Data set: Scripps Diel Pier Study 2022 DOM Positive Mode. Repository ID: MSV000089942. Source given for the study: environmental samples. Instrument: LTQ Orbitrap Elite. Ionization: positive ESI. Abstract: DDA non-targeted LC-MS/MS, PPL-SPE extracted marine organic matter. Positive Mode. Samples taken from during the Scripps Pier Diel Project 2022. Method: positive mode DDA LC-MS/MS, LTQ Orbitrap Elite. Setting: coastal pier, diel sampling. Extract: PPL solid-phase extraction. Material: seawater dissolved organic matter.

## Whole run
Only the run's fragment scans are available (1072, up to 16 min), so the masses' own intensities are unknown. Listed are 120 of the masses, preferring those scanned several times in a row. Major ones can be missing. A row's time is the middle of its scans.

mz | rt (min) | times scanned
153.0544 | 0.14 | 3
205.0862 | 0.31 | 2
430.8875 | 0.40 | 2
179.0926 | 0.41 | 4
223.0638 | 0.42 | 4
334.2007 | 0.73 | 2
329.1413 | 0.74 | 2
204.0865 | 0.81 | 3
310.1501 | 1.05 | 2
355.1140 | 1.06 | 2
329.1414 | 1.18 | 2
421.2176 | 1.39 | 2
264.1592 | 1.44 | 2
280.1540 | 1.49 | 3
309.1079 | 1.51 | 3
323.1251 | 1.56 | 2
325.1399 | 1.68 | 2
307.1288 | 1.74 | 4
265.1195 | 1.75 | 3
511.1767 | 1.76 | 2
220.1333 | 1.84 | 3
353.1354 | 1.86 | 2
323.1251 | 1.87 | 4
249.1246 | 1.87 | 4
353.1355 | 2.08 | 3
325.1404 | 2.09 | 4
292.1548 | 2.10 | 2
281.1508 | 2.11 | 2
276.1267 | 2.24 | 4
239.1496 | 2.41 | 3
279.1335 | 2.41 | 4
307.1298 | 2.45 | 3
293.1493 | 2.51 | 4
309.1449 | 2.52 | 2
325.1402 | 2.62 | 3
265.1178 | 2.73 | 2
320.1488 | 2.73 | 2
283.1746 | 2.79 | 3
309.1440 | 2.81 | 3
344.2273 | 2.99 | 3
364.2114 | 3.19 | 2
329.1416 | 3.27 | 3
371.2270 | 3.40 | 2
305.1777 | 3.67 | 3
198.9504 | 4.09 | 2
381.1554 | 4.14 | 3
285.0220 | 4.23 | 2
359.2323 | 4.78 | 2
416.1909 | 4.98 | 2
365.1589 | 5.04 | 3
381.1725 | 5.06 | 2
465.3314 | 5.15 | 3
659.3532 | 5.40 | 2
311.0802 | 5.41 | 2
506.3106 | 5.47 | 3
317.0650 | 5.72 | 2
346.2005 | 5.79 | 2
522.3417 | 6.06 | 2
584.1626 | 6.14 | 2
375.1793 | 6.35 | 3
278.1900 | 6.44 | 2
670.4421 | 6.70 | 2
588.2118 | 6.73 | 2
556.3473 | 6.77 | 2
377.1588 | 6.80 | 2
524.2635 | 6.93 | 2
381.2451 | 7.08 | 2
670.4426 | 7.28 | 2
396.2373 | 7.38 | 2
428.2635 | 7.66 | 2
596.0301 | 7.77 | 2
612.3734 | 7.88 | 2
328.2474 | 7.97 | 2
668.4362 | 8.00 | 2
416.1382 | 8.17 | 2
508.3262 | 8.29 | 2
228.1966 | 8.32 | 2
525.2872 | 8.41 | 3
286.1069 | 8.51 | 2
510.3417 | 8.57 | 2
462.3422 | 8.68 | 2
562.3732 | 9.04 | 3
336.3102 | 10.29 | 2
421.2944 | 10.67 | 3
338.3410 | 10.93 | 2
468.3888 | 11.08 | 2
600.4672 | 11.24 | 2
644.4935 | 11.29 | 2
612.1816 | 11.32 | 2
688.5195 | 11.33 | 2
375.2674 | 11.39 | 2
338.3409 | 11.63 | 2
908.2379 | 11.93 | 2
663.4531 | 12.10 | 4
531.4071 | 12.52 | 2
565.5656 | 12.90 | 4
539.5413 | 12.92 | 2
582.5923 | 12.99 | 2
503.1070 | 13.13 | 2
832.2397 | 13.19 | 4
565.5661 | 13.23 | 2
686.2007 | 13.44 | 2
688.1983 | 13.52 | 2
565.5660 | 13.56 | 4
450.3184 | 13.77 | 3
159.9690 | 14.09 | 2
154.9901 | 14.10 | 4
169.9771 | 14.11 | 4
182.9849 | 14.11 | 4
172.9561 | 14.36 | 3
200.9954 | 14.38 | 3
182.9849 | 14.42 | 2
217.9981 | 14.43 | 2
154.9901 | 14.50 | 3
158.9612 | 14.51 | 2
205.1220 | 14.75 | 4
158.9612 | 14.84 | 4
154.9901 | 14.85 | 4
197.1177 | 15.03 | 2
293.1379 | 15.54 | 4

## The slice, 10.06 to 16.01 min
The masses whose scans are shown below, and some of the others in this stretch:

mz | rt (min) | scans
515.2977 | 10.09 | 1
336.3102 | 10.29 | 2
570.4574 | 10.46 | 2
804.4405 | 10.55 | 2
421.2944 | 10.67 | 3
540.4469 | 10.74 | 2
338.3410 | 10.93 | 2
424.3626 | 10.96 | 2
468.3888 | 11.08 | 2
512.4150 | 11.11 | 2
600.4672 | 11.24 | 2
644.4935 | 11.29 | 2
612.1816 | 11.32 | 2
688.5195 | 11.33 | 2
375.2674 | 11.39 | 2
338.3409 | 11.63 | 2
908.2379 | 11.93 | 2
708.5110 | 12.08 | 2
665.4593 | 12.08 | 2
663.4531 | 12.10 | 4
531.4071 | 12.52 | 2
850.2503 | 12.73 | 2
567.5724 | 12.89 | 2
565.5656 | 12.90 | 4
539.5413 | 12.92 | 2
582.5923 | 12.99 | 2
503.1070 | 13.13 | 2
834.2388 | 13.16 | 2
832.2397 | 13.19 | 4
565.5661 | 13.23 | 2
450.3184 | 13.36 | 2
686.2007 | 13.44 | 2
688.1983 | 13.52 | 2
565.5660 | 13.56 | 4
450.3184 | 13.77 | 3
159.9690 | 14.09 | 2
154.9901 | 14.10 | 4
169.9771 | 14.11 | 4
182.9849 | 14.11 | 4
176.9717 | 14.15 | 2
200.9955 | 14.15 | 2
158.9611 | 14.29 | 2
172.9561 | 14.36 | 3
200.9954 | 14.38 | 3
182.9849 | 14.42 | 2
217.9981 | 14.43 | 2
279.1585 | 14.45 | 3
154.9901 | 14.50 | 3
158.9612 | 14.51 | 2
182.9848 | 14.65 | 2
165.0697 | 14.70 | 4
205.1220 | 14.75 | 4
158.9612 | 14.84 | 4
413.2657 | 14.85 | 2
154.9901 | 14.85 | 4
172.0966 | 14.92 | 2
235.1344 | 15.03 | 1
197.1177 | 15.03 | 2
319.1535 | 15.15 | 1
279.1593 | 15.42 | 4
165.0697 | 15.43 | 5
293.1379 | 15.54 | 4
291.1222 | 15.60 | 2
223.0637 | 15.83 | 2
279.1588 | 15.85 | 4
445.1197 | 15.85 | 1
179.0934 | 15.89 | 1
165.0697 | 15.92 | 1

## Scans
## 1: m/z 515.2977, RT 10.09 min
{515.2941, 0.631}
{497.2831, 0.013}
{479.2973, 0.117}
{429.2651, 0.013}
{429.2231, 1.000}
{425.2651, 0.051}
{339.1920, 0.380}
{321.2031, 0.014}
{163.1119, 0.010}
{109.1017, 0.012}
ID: C28H44NaO7+; most likely C28H44O7 as [M+Na]+. No structure assigned. Estimated probability 0.86.
Fragment ions:
- 339.1920: C20H28NaO3+ (loss of C8H16O4)
- 429.2231: C23H34NaO6+ (loss of C5H10O)
- 515.2941: C28H44NaO7+ precursor

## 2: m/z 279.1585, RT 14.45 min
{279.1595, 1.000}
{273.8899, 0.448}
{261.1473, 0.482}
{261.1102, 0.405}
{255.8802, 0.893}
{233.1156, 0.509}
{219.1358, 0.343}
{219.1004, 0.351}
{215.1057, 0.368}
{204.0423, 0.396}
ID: Ion formula C16H23O4+; adduct and structure open.

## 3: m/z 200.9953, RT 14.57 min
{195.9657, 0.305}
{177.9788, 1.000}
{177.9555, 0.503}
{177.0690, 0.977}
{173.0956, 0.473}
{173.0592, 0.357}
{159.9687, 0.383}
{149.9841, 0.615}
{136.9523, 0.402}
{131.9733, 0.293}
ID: No formula scored well. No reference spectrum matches.

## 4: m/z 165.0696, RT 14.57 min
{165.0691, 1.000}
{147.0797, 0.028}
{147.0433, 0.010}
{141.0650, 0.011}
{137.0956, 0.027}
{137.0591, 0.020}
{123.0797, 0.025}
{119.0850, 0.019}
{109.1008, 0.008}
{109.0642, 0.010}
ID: No formula scored well. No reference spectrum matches.

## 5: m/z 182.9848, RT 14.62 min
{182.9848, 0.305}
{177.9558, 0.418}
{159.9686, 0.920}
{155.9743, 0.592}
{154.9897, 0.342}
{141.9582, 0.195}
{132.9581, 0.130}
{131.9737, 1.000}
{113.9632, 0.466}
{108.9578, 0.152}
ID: Reads as inorganic or metal-containing ion. Estimated probability 0.80.

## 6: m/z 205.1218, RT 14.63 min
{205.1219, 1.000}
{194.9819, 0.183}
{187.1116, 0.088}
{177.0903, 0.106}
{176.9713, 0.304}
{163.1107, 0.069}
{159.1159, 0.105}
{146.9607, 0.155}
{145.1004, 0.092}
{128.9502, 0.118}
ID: Ion formula C13H17O2+; adduct and structure open.

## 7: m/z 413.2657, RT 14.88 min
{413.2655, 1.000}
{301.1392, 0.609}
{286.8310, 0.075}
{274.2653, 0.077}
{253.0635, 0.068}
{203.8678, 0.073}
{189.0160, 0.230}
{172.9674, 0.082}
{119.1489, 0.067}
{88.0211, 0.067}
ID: [M+Na]+ of C24H38O4; a weak lead is Diisooctyl phthalate, CC(C)CCCCCOC(=O)c1ccccc1C(=O)OCCCCCC(C)C or something close to it. Estimated probability 0.63. Likely class: Benzene and substituted derivatives.
Fragment ions:
- 189.0160: C8H6NaO4+
- 274.2653: C20H34+•
- 301.1392: C16H22NaO4+ (loss of C8H16)
- 413.2655: C24H38NaO4+ precursor

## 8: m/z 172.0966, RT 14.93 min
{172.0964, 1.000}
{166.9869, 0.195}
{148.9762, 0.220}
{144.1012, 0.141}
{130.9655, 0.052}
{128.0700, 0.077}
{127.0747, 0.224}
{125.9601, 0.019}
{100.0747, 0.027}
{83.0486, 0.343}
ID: Best ion formula, uncertain: C8H14NO3+. Estimated probability 0.57.
Fragment ions:
- 83.0486: C5H7O+ (loss of C3H7NO2)
- 100.0747: C5H10NO+ (loss of C3H4O2)
- 127.0747: C7H11O2+ (loss of CH3NO)
- 128.0700: C6H10NO2+ (loss of C2H4O)
- 144.1012: C7H14NO2+ (loss of CO)
- 172.0964: C8H14NO3+ precursor
Chance of each structure for C8H13NO3 [M+H]+:
- 1,4-dioxa-8-azaspiro[4.5]decane-8-carbaldehyde, O=CN1CCC2(CC1)OCCO2: 30%
- not listed: 70%

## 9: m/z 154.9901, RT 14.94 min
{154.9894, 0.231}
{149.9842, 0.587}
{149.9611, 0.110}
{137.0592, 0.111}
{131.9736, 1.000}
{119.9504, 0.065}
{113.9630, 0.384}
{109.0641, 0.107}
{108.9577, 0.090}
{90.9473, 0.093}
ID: Reads as inorganic or metal-containing ion. Estimated probability 0.80.

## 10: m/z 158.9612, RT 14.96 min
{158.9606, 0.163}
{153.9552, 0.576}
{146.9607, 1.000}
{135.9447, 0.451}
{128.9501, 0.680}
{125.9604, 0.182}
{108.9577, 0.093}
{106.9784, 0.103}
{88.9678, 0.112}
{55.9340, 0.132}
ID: Reads as inorganic or metal-containing ion. Estimated probability 0.80.

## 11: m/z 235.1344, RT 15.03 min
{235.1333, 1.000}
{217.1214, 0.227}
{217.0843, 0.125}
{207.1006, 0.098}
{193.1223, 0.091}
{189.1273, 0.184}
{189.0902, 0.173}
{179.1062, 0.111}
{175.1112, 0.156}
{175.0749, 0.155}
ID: Losses from the precursor: C2H2O to 193.1223, CH2O2 to 189.1273. No formula scored well. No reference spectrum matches.

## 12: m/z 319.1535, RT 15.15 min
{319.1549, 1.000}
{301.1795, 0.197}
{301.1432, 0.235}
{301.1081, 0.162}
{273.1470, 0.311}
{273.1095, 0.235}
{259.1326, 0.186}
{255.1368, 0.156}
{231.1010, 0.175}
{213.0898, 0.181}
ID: Losses from the precursor: H2O to 301.1432, CH2O2 to 273.1470, C2H4O2 to 259.1326, CH2O2 + H2O to 255.1368. No formula scored well. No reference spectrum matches.

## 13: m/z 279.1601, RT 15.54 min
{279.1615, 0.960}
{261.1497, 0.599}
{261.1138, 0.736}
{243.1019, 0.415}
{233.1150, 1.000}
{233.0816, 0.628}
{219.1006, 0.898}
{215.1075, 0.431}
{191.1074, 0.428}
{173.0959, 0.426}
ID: Best ion formula, uncertain: C16H23O4+.

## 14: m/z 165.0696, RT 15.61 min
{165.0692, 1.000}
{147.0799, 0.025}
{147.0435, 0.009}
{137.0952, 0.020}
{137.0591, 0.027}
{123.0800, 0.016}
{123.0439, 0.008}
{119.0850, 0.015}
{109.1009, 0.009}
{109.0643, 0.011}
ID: No formula scored well. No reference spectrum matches.

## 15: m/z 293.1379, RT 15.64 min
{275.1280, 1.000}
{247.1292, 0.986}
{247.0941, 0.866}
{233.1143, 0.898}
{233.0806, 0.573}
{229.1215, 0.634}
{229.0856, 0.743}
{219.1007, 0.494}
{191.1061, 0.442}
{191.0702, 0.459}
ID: Losses from the precursor: CH2O2 + H2O to 229.1215. No formula scored well. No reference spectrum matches.

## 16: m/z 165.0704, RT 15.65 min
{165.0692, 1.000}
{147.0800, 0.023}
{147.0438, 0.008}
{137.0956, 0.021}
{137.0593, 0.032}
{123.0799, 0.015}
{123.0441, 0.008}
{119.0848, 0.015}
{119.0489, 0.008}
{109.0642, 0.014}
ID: No formula scored well. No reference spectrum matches.

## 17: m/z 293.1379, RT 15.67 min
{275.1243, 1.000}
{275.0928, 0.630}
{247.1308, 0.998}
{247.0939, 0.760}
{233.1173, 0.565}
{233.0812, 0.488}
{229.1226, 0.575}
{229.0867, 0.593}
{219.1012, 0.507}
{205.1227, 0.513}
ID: Losses from the precursor: CH2O2 to 247.1308, C2H4O2 to 233.1173. No formula scored well. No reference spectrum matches.

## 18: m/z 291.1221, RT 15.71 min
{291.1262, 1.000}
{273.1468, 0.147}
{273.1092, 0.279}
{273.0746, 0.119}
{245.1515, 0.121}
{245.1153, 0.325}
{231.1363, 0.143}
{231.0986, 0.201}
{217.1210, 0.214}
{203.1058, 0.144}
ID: Probably not a sample metabolite as such: calcium adduct ion, CaC13H24O3Na+. Estimated probability 0.51.

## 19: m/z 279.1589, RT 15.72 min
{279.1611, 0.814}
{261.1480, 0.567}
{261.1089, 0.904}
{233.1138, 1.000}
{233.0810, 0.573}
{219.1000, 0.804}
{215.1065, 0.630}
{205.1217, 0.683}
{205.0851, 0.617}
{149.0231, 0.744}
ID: C16H23O4+; most likely C16H22O4 as [M+H]+. No structure assigned. Estimated probability 0.96.
Fragment ions:
- 149.0231: C8H5O3+ (loss of C8H18O)
- 205.0851: C12H13O3+ (loss of C4H10O)
- 205.1217: C13H17O2+ (loss of C3H6O2)
- 215.1065: C14H15O2+
- 219.1000: C13H15O3+ (loss of C3H8O)
- 261.1480: C16H21O3+ (loss of H2O)
- 279.1611: C16H23O4+ precursor
Chance of each structure for C16H22O4 [M+H]+:
- Dibutyl phthalate, CCCCOC(=O)c1ccccc1C(=O)OCCCC: 15%
- Dibutyl terephthalate, CCCCOC(=O)c1ccc(C(=O)OCCCC)cc1: 4%
- not listed: 81%

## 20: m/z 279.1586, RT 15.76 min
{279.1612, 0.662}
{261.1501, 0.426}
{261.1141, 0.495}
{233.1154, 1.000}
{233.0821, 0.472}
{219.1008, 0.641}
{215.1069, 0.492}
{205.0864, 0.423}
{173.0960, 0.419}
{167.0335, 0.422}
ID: Best ion formula, uncertain: C16H23O4+.

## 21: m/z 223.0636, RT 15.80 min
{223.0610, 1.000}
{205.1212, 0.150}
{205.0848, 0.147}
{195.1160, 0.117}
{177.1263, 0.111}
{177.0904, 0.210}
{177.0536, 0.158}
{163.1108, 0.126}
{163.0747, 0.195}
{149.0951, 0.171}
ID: Probably not a sample metabolite as such: calcium adduct ion, CaC10H15O3+. Estimated probability 0.66.

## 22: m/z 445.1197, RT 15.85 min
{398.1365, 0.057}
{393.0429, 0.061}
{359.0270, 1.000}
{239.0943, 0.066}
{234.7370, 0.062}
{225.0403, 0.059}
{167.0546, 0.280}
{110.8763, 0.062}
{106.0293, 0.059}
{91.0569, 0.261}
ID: Reads as siloxane background ion. Estimated probability 0.57.

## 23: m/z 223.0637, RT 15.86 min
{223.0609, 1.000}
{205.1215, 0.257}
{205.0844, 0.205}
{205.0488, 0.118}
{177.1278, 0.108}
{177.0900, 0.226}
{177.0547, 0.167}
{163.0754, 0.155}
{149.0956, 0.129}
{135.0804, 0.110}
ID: Probably not a sample metabolite as such: calcium adduct ion, CaC10H15O3+. Estimated probability 0.66.

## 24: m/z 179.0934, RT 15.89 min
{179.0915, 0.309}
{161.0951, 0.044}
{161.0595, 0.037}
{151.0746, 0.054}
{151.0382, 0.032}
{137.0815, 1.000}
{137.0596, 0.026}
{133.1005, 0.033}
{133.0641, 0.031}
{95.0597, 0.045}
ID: Best ion formula, uncertain: C8H11N4O+. Estimated probability 0.82.
Fragment ions:
- 95.0597: C5H7N2+ (loss of C3H4N2O)
- 137.0815: C6H9N4+ (loss of C2H2O)
- 179.0915: C8H11N4O+ precursor

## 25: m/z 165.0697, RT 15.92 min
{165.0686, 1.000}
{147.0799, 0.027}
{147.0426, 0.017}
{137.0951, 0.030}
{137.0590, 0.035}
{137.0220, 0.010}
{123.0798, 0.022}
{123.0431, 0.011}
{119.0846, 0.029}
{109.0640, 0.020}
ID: No formula scored well. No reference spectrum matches.

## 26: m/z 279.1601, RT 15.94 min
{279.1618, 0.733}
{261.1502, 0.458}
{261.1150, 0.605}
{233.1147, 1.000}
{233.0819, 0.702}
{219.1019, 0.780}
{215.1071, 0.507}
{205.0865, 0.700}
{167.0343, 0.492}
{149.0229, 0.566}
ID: Ion formula C16H23O4+; adduct and structure open. A better scan would help confirm this.

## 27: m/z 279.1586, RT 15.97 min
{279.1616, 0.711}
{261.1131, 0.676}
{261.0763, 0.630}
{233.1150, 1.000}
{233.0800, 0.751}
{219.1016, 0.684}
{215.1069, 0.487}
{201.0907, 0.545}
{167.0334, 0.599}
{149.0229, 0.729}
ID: Ion formula C16H23O4+; adduct and structure open.

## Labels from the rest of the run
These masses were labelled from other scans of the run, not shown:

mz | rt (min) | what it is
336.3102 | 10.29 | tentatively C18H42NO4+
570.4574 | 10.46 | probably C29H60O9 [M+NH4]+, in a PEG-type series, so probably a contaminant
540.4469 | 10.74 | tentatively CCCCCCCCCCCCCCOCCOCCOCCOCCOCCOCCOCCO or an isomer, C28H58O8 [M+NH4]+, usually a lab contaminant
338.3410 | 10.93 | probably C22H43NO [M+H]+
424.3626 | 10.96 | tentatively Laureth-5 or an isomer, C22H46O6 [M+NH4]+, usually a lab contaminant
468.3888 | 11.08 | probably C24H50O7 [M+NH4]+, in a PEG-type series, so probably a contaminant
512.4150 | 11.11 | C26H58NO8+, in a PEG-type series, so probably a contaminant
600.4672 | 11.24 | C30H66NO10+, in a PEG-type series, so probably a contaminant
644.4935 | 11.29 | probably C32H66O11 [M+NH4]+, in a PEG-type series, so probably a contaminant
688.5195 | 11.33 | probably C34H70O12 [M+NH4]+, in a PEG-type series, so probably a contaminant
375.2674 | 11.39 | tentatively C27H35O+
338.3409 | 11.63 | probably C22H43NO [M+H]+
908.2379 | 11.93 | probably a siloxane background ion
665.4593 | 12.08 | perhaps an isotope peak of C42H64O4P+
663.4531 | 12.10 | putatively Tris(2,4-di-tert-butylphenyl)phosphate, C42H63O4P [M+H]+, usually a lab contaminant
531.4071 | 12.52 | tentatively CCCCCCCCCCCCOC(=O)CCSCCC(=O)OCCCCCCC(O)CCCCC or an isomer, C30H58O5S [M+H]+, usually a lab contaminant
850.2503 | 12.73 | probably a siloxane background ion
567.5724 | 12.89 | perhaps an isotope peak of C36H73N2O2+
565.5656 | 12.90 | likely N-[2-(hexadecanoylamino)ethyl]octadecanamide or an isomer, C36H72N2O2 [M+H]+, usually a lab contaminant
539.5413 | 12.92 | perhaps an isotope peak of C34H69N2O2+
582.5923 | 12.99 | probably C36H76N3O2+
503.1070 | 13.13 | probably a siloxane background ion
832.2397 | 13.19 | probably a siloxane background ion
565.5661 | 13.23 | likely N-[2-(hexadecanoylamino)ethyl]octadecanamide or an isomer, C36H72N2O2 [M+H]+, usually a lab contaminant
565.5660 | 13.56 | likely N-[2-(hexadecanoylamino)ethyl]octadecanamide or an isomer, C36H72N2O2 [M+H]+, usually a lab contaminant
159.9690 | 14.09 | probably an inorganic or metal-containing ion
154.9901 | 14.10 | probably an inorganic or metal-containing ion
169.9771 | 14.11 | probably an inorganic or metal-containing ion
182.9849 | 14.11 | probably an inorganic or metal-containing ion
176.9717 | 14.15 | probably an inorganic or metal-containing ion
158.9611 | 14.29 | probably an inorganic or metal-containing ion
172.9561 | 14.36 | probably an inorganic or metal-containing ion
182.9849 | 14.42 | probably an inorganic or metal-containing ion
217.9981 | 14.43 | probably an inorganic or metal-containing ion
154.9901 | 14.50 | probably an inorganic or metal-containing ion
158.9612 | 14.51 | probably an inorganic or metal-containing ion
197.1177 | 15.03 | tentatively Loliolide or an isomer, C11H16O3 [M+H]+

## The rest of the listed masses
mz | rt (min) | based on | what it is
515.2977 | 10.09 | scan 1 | probably C28H44O7 [M+Na]+
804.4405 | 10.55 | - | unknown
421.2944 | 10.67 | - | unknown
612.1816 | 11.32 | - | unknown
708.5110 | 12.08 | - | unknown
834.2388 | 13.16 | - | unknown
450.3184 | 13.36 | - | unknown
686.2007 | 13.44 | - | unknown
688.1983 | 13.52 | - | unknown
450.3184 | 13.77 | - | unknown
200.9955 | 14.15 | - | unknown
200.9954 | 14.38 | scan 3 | unknown
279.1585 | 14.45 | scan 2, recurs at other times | probably C16H23O4+ (perhaps background, or a peak's tail)
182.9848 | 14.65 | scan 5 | probably an inorganic or metal-containing ion
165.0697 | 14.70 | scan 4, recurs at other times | unknown (perhaps background, or a peak's tail)
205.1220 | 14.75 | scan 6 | probably C13H17O2+
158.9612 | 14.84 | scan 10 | probably an inorganic or metal-containing ion
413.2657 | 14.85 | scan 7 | tentatively Diisooctyl phthalate or an isomer, C24H38O4 [M+Na]+, usually a lab contaminant
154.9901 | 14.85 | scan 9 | probably an inorganic or metal-containing ion
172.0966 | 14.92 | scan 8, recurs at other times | tentatively C8H14NO3+ (perhaps background, or a peak's tail)
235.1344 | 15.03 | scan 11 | unknown
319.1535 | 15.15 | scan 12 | unknown
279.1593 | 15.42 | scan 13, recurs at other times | tentatively C16H23O4+ (perhaps background, or a peak's tail)
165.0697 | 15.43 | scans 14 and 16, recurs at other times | unknown (perhaps background, or a peak's tail)
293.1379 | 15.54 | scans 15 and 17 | unknown
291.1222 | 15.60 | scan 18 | probably a calcium adduct ion
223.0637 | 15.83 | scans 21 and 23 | probably a calcium adduct ion
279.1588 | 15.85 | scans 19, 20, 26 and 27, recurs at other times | probably C16H22O4 [M+H]+ (perhaps background, or a peak's tail)
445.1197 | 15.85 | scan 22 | probably a siloxane background ion
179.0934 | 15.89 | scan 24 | tentatively C8H11N4O+
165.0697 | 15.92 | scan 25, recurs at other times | unknown (perhaps background, or a peak's tail)